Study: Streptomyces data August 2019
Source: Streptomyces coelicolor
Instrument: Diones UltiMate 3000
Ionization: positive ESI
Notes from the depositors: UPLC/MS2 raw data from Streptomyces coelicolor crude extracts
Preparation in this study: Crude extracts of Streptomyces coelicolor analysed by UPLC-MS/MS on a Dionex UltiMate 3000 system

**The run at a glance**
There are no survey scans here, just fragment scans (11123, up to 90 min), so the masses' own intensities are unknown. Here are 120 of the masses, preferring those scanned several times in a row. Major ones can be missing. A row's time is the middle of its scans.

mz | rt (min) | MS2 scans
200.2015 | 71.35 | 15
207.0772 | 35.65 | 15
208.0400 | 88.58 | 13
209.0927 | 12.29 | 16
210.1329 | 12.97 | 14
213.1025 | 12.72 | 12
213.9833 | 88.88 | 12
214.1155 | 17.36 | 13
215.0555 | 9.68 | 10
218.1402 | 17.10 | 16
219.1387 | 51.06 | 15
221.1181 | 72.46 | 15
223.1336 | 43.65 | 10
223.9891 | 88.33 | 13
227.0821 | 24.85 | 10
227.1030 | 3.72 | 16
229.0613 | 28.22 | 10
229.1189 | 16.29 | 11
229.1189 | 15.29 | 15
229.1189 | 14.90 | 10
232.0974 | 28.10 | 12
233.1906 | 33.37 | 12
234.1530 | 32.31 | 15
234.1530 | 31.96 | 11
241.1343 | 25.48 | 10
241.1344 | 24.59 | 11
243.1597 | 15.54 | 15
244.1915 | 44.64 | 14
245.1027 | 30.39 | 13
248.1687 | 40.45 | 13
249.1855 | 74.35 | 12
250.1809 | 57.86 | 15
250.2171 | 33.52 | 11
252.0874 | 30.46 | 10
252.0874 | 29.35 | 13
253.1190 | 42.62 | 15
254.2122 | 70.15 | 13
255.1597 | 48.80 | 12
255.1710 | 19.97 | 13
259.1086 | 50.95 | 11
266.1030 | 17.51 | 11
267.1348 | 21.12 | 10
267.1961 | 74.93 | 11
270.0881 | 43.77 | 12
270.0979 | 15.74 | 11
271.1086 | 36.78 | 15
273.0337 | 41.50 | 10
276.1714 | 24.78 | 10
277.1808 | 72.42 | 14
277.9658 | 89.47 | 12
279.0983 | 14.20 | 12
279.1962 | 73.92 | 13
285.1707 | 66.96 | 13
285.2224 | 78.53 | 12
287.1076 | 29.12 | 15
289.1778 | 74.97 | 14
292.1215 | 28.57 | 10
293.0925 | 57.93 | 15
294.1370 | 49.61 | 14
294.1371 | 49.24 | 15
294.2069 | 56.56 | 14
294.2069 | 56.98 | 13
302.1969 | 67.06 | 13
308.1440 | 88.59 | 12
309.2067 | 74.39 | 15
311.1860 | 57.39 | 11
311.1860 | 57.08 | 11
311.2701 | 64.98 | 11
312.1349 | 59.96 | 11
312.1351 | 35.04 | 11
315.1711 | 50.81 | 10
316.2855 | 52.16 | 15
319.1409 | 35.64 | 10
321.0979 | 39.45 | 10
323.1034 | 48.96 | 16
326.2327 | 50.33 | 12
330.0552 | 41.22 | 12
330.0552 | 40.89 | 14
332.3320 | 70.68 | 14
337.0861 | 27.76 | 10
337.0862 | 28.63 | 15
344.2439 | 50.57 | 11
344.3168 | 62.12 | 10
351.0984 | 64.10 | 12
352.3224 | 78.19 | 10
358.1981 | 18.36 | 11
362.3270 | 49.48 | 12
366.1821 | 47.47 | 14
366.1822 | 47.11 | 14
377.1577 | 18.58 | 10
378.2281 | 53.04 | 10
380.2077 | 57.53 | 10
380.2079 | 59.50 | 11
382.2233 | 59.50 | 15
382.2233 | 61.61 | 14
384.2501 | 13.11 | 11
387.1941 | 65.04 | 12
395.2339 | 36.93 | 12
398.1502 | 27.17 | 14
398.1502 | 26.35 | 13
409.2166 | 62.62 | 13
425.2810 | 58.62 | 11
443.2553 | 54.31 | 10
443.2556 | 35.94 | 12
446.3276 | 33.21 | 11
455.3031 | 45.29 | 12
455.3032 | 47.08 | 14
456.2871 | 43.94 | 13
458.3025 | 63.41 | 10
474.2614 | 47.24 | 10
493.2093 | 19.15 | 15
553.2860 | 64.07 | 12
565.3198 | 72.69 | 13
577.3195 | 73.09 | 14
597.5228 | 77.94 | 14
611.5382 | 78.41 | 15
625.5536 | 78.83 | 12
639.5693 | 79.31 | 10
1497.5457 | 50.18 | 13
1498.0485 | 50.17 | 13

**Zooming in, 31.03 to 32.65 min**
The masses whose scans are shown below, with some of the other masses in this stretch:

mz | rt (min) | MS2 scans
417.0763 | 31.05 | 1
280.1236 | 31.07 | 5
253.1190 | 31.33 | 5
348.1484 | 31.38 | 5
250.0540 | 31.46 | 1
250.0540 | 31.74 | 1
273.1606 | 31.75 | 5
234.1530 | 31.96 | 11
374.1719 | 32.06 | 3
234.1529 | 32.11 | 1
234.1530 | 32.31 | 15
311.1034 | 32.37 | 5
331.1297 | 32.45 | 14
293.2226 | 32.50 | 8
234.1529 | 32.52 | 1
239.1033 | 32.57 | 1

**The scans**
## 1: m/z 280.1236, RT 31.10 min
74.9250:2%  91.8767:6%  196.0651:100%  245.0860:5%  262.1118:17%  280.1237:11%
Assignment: Ion C12H18N5OS+, likely [M+H]+ of C12H17N5OS; structure open.
Annotated peaks: 280.1237: C12H18N5OS+ (precursor) | 262.1118: C12H16N5S+ (H2O lost) | 245.0860: C12H13N4S+ (H2O + NH3 lost) | 196.0651: C7H10N5S+ (C5H8O lost)
Possible structures for C12H17N5OS [M+H]+ (probability): CSc1nc(NCC=C(C)CO)c2c(ncn2C)n1 (0.19) | CSc1nc(NCC=C(C)CO)c2ncn(C)c2n1 (in silico) (0.06) | CSc1nc(N(C)CC=C(C)CO)c2[nH]cnc2n1 (in silico) (0.04) | none of these (0.71)

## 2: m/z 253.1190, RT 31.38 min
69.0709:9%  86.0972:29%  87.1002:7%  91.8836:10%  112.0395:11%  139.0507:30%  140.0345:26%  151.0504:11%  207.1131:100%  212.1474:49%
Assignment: Ion C12H17N2O4+, likely [M+H]+ of C12H16N2O4; structure open. Class: Carboxylic acids and derivatives.
Annotated peaks: 207.1131: C11H15N2O2+ (CH2O2 lost) | 151.0504: C7H7N2O2+ (C5H10O2 lost) | 140.0345: C6H6NO3+ (C6H11NO lost) | 139.0507: C6H7N2O2+ (C6H10O2 lost) | 112.0395: C5H6NO2+ (C7H11NO2 lost) | 86.0972: C5H12N+ (C7H5NO4 lost) | 69.0709: C5H9+ (C7H8N2O4 lost)
Possible structures for C12H16N2O4 [M+H]+ (probability): CCC(C)C(NC(=O)c1ncccc1O)C(=O)O (0.16) | none of these (0.84)

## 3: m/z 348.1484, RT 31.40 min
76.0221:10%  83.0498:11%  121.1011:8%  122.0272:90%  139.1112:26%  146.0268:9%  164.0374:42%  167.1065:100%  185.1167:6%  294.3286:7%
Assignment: Ion C15H26NO6S+, likely [M+H]+ of C15H25NO6S; structure open. Class: Carboxylic acids and derivatives.
Annotated peaks: 185.1167: C10H17O3+ (C5H9NO3S lost) | 167.1065: C10H15O2+ (C5H11NO4S lost) | 164.0374: C5H10NO3S+ (C10H16O3 lost) | 146.0268: C5H8NO2S+ | 139.1112: C9H15O+ | 122.0272: C3H8NO2S+ | 121.1011: C9H13+ | 83.0498: C5H7O+ | 76.0221: C2H6NS+

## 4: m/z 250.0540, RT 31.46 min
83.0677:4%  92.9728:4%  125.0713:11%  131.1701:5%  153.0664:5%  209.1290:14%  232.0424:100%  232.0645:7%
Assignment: Tentative composition C12H12NO3S+.
Annotated peaks: 232.0424: C12H10NO2S+ (H2O lost)

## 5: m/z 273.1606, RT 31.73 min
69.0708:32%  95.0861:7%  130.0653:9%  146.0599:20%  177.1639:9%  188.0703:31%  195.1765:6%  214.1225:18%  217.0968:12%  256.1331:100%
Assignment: Ion C16H21N2O2+, likely [M+H]+ of C16H20N2O2; structure open. Class: Indoles and derivatives.
Annotated peaks: 256.1331: C16H18NO2+ (NH3 lost) | 217.0968: C12H13N2O2+ (C4H8 lost) | 214.1225: C14H16NO+ (C2H5NO lost) | 188.0703: C11H10NO2+ (C5H11N lost) | 177.1639: C13H21+ (C3N2O2 lost) | 146.0599: C9H8NO+ (C7H13NO lost) | 130.0653: C9H8N+ (C7H13NO2 lost) | 95.0861: C7H11+ (C9H10N2O2 lost) | 69.0708: C5H9+
Possible structures for C16H20N2O2 [M+H]+ (probability): CC(C)=CCc1cccc2[nH]cc(CC(N)C(=O)O)c12 (0.20) | R-n-dmat, C=CC(C)(C)n1cc(CC(N)C(=O)O)c2ccccc21 (0.12) | 2-amino-3-[1-(3-methylbut-2-enyl)indol-3-yl]propanoic acid, CC(C)=CCn1cc(CC(N)C(=O)O)c2ccccc21 (0.04) | 7-(3-methylbut-2-enyl)-tryptophan, CC(C)=CCc1cccc2c(CC(N)C(=O)O)c[nH]c12 (0.04) | CC(C)=CCc1ccc2c(CC(N)C(=O)O)c[nH]c2c1 (0.04) | none of these (0.56)

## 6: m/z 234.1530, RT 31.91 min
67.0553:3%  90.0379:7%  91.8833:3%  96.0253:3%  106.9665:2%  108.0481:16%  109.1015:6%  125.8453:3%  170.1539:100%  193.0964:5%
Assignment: Ion C11H24NO2S+, likely [M+H]+ of C11H23NO2S; structure open.
Annotated peaks: 170.1539: C10H20NO+ (CH4OS lost) | 109.1015: C8H13+ | 108.0481: C3H10NOS+ (C8H14O lost) | 90.0379: C3H8NS+ (C8H16O2 lost)

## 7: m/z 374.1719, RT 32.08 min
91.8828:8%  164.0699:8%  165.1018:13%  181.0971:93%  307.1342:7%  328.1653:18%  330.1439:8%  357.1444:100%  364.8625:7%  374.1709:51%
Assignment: Composition C19H24N3O5+; not identified further.
Annotated peaks: 374.1709: C19H24N3O5+ (precursor) | 357.1444: C19H21N2O5+ (NH3 lost) | 328.1653: C18H22N3O3+ (CH2O2 lost) | 181.0971: C9H13N2O2+ (C10H11NO3 lost) | 165.1018: C9H13N2O+ | 164.0699: C9H10NO2+

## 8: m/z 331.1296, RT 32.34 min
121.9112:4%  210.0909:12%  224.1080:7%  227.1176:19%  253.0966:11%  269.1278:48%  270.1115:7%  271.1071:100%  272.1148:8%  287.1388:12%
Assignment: Ion C17H19N2O5+, likely [M+H]+ of C17H18N2O5; structure open.
Annotated peaks: 287.1388: C16H19N2O3+ (CO2 lost) | 271.1071: C15H15N2O3+ (C2H4O2 lost) | 269.1278: C16H17N2O2+ (CH2O3 lost) | 253.0966: C15H13N2O2+ (C2H6O3 lost) | 227.1176: C14H15N2O+ (C3H4O4 lost) | 224.1080: C15H14NO+ (C2H5NO4 lost) | 210.0909: C14H12NO+ (C3H7NO4 lost)

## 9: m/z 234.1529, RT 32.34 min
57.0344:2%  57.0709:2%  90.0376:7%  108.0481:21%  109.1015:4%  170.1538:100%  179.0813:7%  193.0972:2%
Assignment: Ion C11H24NO2S+, likely [M+H]+ of C11H23NO2S; structure open.
Annotated peaks: 170.1538: C10H20NO+ (CH4OS lost) | 109.1015: C8H13+ | 108.0481: C3H10NOS+ (C8H14O lost) | 90.0376: C3H8NS+ (C8H16O2 lost)

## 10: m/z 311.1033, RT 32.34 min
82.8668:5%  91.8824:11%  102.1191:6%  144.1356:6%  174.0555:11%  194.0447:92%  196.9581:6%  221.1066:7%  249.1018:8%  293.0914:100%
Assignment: Ion C17H15N2O4+, likely [M+H]+ of C17H14N2O4; structure open.

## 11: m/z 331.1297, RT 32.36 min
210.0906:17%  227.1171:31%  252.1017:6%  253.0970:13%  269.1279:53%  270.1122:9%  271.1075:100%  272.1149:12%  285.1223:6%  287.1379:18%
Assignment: Ion C17H19N2O5+, likely [M+H]+ of C17H18N2O5; structure open.
Annotated peaks: 272.1149: C15H16N2O3+• | 271.1075: C15H15N2O3+ (C2H4O2 lost) | 270.1122: C16H16NO3+ (CH3NO2 lost) | 269.1279: C16H17N2O2+ (CH2O3 lost) | 253.0970: C15H13N2O2+ (C2H6O3 lost) | 252.1017: C16H14NO2+ (CH5NO3 lost) | 210.0906: C14H12NO+ (C3H7NO4 lost)

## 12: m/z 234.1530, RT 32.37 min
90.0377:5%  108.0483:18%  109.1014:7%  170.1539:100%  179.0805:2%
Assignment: Ion C11H24NO2S+, likely [M+H]+ of C11H23NO2S; structure open.
Annotated peaks: 170.1539: C10H20NO+ (CH4OS lost) | 109.1014: C8H13+ | 108.0483: C3H10NOS+ (C8H14O lost) | 90.0377: C3H8NS+ (C8H16O2 lost)

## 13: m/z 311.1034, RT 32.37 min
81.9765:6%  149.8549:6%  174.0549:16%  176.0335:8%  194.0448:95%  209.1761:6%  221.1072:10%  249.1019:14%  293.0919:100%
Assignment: Ion C17H15N2O4+, likely [M+H]+ of C17H14N2O4; structure open.
Annotated peaks: 293.0919: C17H13N2O3+ (H2O lost) | 249.1019: C16H13N2O+ (CH2O3 lost) | 221.1072: C15H13N2+ (C2H2O4 lost) | 194.0448: C9H8NO4+ (C8H7N lost) | 176.0335: C9H6NO3+ (C8H9NO lost) | 174.0549: C10H8NO2+ (C7H7NO2 lost)

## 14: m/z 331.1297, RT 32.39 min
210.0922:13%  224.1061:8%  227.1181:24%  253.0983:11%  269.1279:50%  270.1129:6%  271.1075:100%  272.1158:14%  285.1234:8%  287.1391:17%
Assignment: Ion C17H19N2O5+, likely [M+H]+ of C17H18N2O5; structure open.
Annotated peaks: 287.1391: C16H19N2O3+ (CO2 lost) | 285.1234: C16H17N2O3+ (CH2O2 lost) | 272.1158: C15H16N2O3+• | 271.1075: C15H15N2O3+ (C2H4O2 lost) | 270.1129: C16H16NO3+ (CH3NO2 lost) | 269.1279: C16H17N2O2+ (CH2O3 lost) | 253.0983: C15H13N2O2+ (C2H6O3 lost) | 227.1181: C14H15N2O+ (C3H4O4 lost) | 210.0922: C14H12NO+ (C3H7NO4 lost)

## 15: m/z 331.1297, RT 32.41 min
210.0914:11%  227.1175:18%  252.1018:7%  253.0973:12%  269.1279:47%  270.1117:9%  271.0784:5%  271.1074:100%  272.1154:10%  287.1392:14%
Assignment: Ion C17H19N2O5+, likely [M+H]+ of C17H18N2O5; structure open.
Annotated peaks: 287.1392: C16H19N2O3+ (CO2 lost) | 271.1074: C15H15N2O3+ (C2H4O2 lost) | 269.1279: C16H17N2O2+ (CH2O3 lost) | 253.0973: C15H13N2O2+ (C2H6O3 lost) | 252.1018: C16H14NO2+ (CH5NO3 lost) | 227.1175: C14H15N2O+ (C3H4O4 lost) | 210.0914: C14H12NO+ (C3H7NO4 lost)

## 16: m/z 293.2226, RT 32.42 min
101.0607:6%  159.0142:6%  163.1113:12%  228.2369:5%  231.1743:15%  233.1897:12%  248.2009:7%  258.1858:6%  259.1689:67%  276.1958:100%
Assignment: Composition C17H29N2O2+; not identified further.
Annotated peaks: 276.1958: C17H26NO2+ (NH3 lost) | 258.1858: C17H24NO+ (H2O + NH3 lost) | 248.2009: C16H26NO+ (CH3NO lost) | 233.1897: C16H25O+ (CH4N2O lost) | 231.1743: C16H23O+ (CH6N2O lost) | 163.1113: C11H15O+ (C6H14N2O lost) | 101.0607: C5H9O2+ (C12H20N2 lost)

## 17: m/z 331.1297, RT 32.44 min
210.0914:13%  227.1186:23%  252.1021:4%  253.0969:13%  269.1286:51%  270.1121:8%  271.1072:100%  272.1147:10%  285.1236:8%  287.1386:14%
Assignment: Ion C17H19N2O5+, likely [M+H]+ of C17H18N2O5; structure open.
Annotated peaks: 287.1386: C16H19N2O3+ (CO2 lost) | 285.1236: C16H17N2O3+ (CH2O2 lost) | 271.1072: C15H15N2O3+ (C2H4O2 lost) | 270.1121: C16H16NO3+ (CH3NO2 lost) | 269.1286: C16H17N2O2+ (CH2O3 lost) | 253.0969: C15H13N2O2+ (C2H6O3 lost) | 252.1021: C16H14NO2+ (CH5NO3 lost) | 227.1186: C14H15N2O+ (C3H4O4 lost) | 210.0914: C14H12NO+ (C3H7NO4 lost)

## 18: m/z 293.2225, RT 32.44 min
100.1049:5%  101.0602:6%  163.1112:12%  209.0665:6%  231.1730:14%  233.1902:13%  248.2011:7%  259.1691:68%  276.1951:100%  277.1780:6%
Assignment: Composition C17H29N2O2+; not identified further.
Annotated peaks: 276.1951: C17H26NO2+ (NH3 lost) | 248.2011: C16H26NO+ (CH3NO lost) | 233.1902: C16H25O+ (CH4N2O lost) | 163.1112: C11H15O+ (C6H14N2O lost) | 101.0602: C5H9O2+ (C12H20N2 lost)

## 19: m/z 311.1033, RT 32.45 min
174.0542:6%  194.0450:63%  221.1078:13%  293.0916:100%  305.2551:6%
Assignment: Ion C17H15N2O4+, likely [M+H]+ of C17H14N2O4; structure open.
Annotated peaks: 293.0916: C17H13N2O3+ (H2O lost) | 221.1078: C15H13N2+ (C2H2O4 lost) | 194.0450: C9H8NO4+ (C8H7N lost) | 174.0542: C10H8NO2+ (C7H7NO2 lost)

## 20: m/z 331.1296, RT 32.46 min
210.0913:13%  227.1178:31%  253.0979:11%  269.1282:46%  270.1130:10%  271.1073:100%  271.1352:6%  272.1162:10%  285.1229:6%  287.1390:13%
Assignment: Ion C17H19N2O5+, likely [M+H]+ of C17H18N2O5; structure open.
Annotated peaks: 287.1390: C16H19N2O3+ (CO2 lost) | 285.1229: C16H17N2O3+ (CH2O2 lost) | 272.1162: C15H16N2O3+• | 271.1073: C15H15N2O3+ (C2H4O2 lost) | 270.1130: C16H16NO3+ (CH3NO2 lost) | 269.1282: C16H17N2O2+ (CH2O3 lost) | 253.0979: C15H13N2O2+ (C2H6O3 lost) | 227.1178: C14H15N2O+ (C3H4O4 lost) | 210.0913: C14H12NO+ (C3H7NO4 lost)

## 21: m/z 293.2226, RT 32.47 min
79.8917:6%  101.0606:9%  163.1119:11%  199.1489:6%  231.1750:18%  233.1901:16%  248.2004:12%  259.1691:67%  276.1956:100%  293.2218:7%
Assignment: Composition C17H29N2O2+; not identified further.
Annotated peaks: 293.2218: C17H29N2O2+ (precursor) | 276.1956: C17H26NO2+ (NH3 lost) | 248.2004: C16H26NO+ (CH3NO lost) | 233.1901: C16H25O+ (CH4N2O lost) | 231.1750: C16H23O+ (CH6N2O lost) | 199.1489: C15H19+ | 163.1119: C11H15O+ (C6H14N2O lost) | 101.0606: C5H9O2+ (C12H20N2 lost)

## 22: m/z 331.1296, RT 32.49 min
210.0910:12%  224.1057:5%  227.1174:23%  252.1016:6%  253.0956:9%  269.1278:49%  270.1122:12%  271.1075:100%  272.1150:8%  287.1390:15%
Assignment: Ion C17H19N2O5+, likely [M+H]+ of C17H18N2O5; structure open.
Annotated peaks: 287.1390: C16H19N2O3+ (CO2 lost) | 271.1075: C15H15N2O3+ (C2H4O2 lost) | 270.1122: C16H16NO3+ (CH3NO2 lost) | 269.1278: C16H17N2O2+ (CH2O3 lost) | 252.1016: C16H14NO2+ (CH5NO3 lost) | 227.1174: C14H15N2O+ (C3H4O4 lost) | 210.0910: C14H12NO+ (C3H7NO4 lost)

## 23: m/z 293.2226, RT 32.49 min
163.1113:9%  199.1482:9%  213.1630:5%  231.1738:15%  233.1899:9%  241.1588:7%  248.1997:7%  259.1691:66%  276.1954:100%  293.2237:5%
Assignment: Composition C17H29N2O2+; not identified further.
Annotated peaks: 293.2237: C17H29N2O2+ (precursor) | 276.1954: C17H26NO2+ (NH3 lost) | 233.1899: C16H25O+ (CH4N2O lost) | 231.1738: C16H23O+ (CH6N2O lost) | 199.1482: C15H19+ | 163.1113: C11H15O+ (C6H14N2O lost)

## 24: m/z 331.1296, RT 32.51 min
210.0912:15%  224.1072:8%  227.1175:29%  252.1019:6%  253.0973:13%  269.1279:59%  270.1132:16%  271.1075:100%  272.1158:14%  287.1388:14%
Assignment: Ion C17H19N2O5+, likely [M+H]+ of C17H18N2O5; structure open.
Annotated peaks: 287.1388: C16H19N2O3+ (CO2 lost) | 272.1158: C15H16N2O3+• | 271.1075: C15H15N2O3+ (C2H4O2 lost) | 270.1132: C16H16NO3+ (CH3NO2 lost) | 269.1279: C16H17N2O2+ (CH2O3 lost) | 253.0973: C15H13N2O2+ (C2H6O3 lost) | 252.1019: C16H14NO2+ (CH5NO3 lost) | 227.1175: C14H15N2O+ (C3H4O4 lost) | 224.1072: C15H14NO+ (C2H5NO4 lost) | 210.0912: C14H12NO+ (C3H7NO4 lost)

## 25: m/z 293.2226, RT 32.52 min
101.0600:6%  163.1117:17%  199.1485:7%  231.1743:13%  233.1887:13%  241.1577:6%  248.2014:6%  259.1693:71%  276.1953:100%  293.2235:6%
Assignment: Composition C17H29N2O2+; not identified further.
Annotated peaks: 293.2235: C17H29N2O2+ (precursor) | 276.1953: C17H26NO2+ (NH3 lost) | 248.2014: C16H26NO+ (CH3NO lost) | 231.1743: C16H23O+ (CH6N2O lost) | 199.1485: C15H19+ | 163.1117: C11H15O+ (C6H14N2O lost) | 101.0600: C5H9O2+ (C12H20N2 lost)

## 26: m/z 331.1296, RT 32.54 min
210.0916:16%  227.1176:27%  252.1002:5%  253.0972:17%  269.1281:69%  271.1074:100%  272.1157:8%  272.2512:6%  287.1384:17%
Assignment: Ion C17H19N2O5+, likely [M+H]+ of C17H18N2O5; structure open.
Annotated peaks: 287.1384: C16H19N2O3+ (CO2 lost) | 271.1074: C15H15N2O3+ (C2H4O2 lost) | 269.1281: C16H17N2O2+ (CH2O3 lost) | 253.0972: C15H13N2O2+ (C2H6O3 lost) | 227.1176: C14H15N2O+ (C3H4O4 lost) | 210.0916: C14H12NO+ (C3H7NO4 lost)

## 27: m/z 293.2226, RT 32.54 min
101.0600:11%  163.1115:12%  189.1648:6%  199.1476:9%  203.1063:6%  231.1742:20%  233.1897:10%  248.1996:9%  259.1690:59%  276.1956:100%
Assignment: Composition C17H29N2O2+; not identified further.
Annotated peaks: 276.1956: C17H26NO2+ (NH3 lost) | 233.1897: C16H25O+ (CH4N2O lost) | 231.1742: C16H23O+ (CH6N2O lost) | 199.1476: C15H19+ | 189.1648: C14H21+ (C3H8N2O2 lost) | 163.1115: C11H15O+ (C6H14N2O lost) | 101.0600: C5H9O2+ (C12H20N2 lost)

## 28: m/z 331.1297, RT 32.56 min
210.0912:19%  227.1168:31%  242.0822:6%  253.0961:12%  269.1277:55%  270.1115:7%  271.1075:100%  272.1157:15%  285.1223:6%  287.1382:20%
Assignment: Ion C17H19N2O5+, likely [M+H]+ of C17H18N2O5; structure open.
Annotated peaks: 272.1157: C15H16N2O3+• | 271.1075: C15H15N2O3+ (C2H4O2 lost) | 242.0822: C14H12NO3+ (C3H7NO2 lost) | 210.0912: C14H12NO+ (C3H7NO4 lost)

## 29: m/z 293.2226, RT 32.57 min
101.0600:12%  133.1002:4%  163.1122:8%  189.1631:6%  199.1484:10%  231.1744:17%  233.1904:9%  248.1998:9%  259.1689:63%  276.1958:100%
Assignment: Composition C17H29N2O2+; not identified further.
Annotated peaks: 276.1958: C17H26NO2+ (NH3 lost) | 233.1904: C16H25O+ (CH4N2O lost) | 231.1744: C16H23O+ (CH6N2O lost) | 199.1484: C15H19+ | 189.1631: C14H21+ (C3H8N2O2 lost) | 163.1122: C11H15O+ (C6H14N2O lost) | 101.0600: C5H9O2+ (C12H20N2 lost)

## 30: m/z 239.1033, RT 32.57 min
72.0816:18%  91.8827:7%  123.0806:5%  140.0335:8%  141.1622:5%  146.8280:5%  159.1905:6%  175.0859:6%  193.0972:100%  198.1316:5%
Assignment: Ion C11H15N2O4+, likely [M+H]+ of C11H14N2O4; structure open. Class: Carboxylic acids and derivatives.
Annotated peaks: 193.0972: C10H13N2O2+ (CH2O2 lost) | 175.0859: C10H11N2O+ (CH2O2 + H2O lost) | 140.0335: C6H6NO3+ (C5H9NO lost) | 123.0806: C8H11O+ (C3H4N2O3 lost) | 72.0816: C4H10N+ (C7H5NO4 lost)
Possible structures for C11H14N2O4 [M+H]+ (probability): CC(C)C(NC(=O)c1cccc(=O)[nH]1)C(=O)O (0.08) | CC(C)C(NC(=O)c1ccc[nH]c1=O)C(=O)O (0.05) | none of these (0.87)

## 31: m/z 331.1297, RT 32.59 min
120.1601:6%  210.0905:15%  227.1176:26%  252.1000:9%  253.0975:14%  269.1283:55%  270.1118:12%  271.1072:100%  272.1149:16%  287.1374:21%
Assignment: Ion C17H19N2O5+, likely [M+H]+ of C17H18N2O5; structure open.
Annotated peaks: 272.1149: C15H16N2O3+• | 271.1072: C15H15N2O3+ (C2H4O2 lost) | 269.1283: C16H17N2O2+ (CH2O3 lost) | 253.0975: C15H13N2O2+ (C2H6O3 lost) | 227.1176: C14H15N2O+ (C3H4O4 lost)

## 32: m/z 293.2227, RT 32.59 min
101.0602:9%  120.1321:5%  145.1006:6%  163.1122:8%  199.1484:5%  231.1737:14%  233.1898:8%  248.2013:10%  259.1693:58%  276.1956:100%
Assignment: Composition C17H29N2O2+; not identified further.
Annotated peaks: 276.1956: C17H26NO2+ (NH3 lost) | 248.2013: C16H26NO+ (CH3NO lost) | 233.1898: C16H25O+ (CH4N2O lost) | 231.1737: C16H23O+ (CH6N2O lost) | 199.1484: C15H19+ | 163.1122: C11H15O+ (C6H14N2O lost) | 145.1006: C11H13+ (C6H16N2O2 lost) | 101.0602: C5H9O2+ (C12H20N2 lost)

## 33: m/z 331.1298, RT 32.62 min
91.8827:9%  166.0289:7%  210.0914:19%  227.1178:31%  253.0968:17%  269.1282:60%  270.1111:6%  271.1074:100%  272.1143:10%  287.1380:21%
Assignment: Ion C17H19N2O5+, likely [M+H]+ of C17H18N2O5; structure open.
Annotated peaks: 271.1074: C15H15N2O3+ (C2H4O2 lost) | 269.1282: C16H17N2O2+ (CH2O3 lost) | 253.0968: C15H13N2O2+ (C2H6O3 lost) | 227.1178: C14H15N2O+ (C3H4O4 lost) | 210.0914: C14H12NO+ (C3H7NO4 lost)

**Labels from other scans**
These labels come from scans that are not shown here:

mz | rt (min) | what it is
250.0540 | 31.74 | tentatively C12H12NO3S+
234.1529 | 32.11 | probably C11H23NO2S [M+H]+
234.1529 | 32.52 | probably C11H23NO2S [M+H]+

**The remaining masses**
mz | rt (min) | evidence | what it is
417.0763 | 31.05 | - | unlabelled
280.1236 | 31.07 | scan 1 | probably C12H17N5OS [M+H]+
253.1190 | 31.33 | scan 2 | probably C12H16N2O4 [M+H]+
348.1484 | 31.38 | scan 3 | probably C15H25NO6S [M+H]+
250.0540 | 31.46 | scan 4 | tentatively C12H12NO3S+
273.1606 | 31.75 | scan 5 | probably C16H20N2O2 [M+H]+
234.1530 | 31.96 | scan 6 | probably C11H23NO2S [M+H]+
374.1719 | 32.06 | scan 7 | C19H24N3O5+
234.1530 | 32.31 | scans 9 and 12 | probably C11H23NO2S [M+H]+
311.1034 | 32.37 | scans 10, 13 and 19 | probably C17H14N2O4 [M+H]+
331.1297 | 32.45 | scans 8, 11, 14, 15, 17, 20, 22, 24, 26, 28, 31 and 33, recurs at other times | probably C17H18N2O5 [M+H]+ (perhaps background, or a peak's tail)
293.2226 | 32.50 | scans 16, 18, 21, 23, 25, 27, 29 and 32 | C17H29N2O2+
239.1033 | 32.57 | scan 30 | probably C11H14N2O4 [M+H]+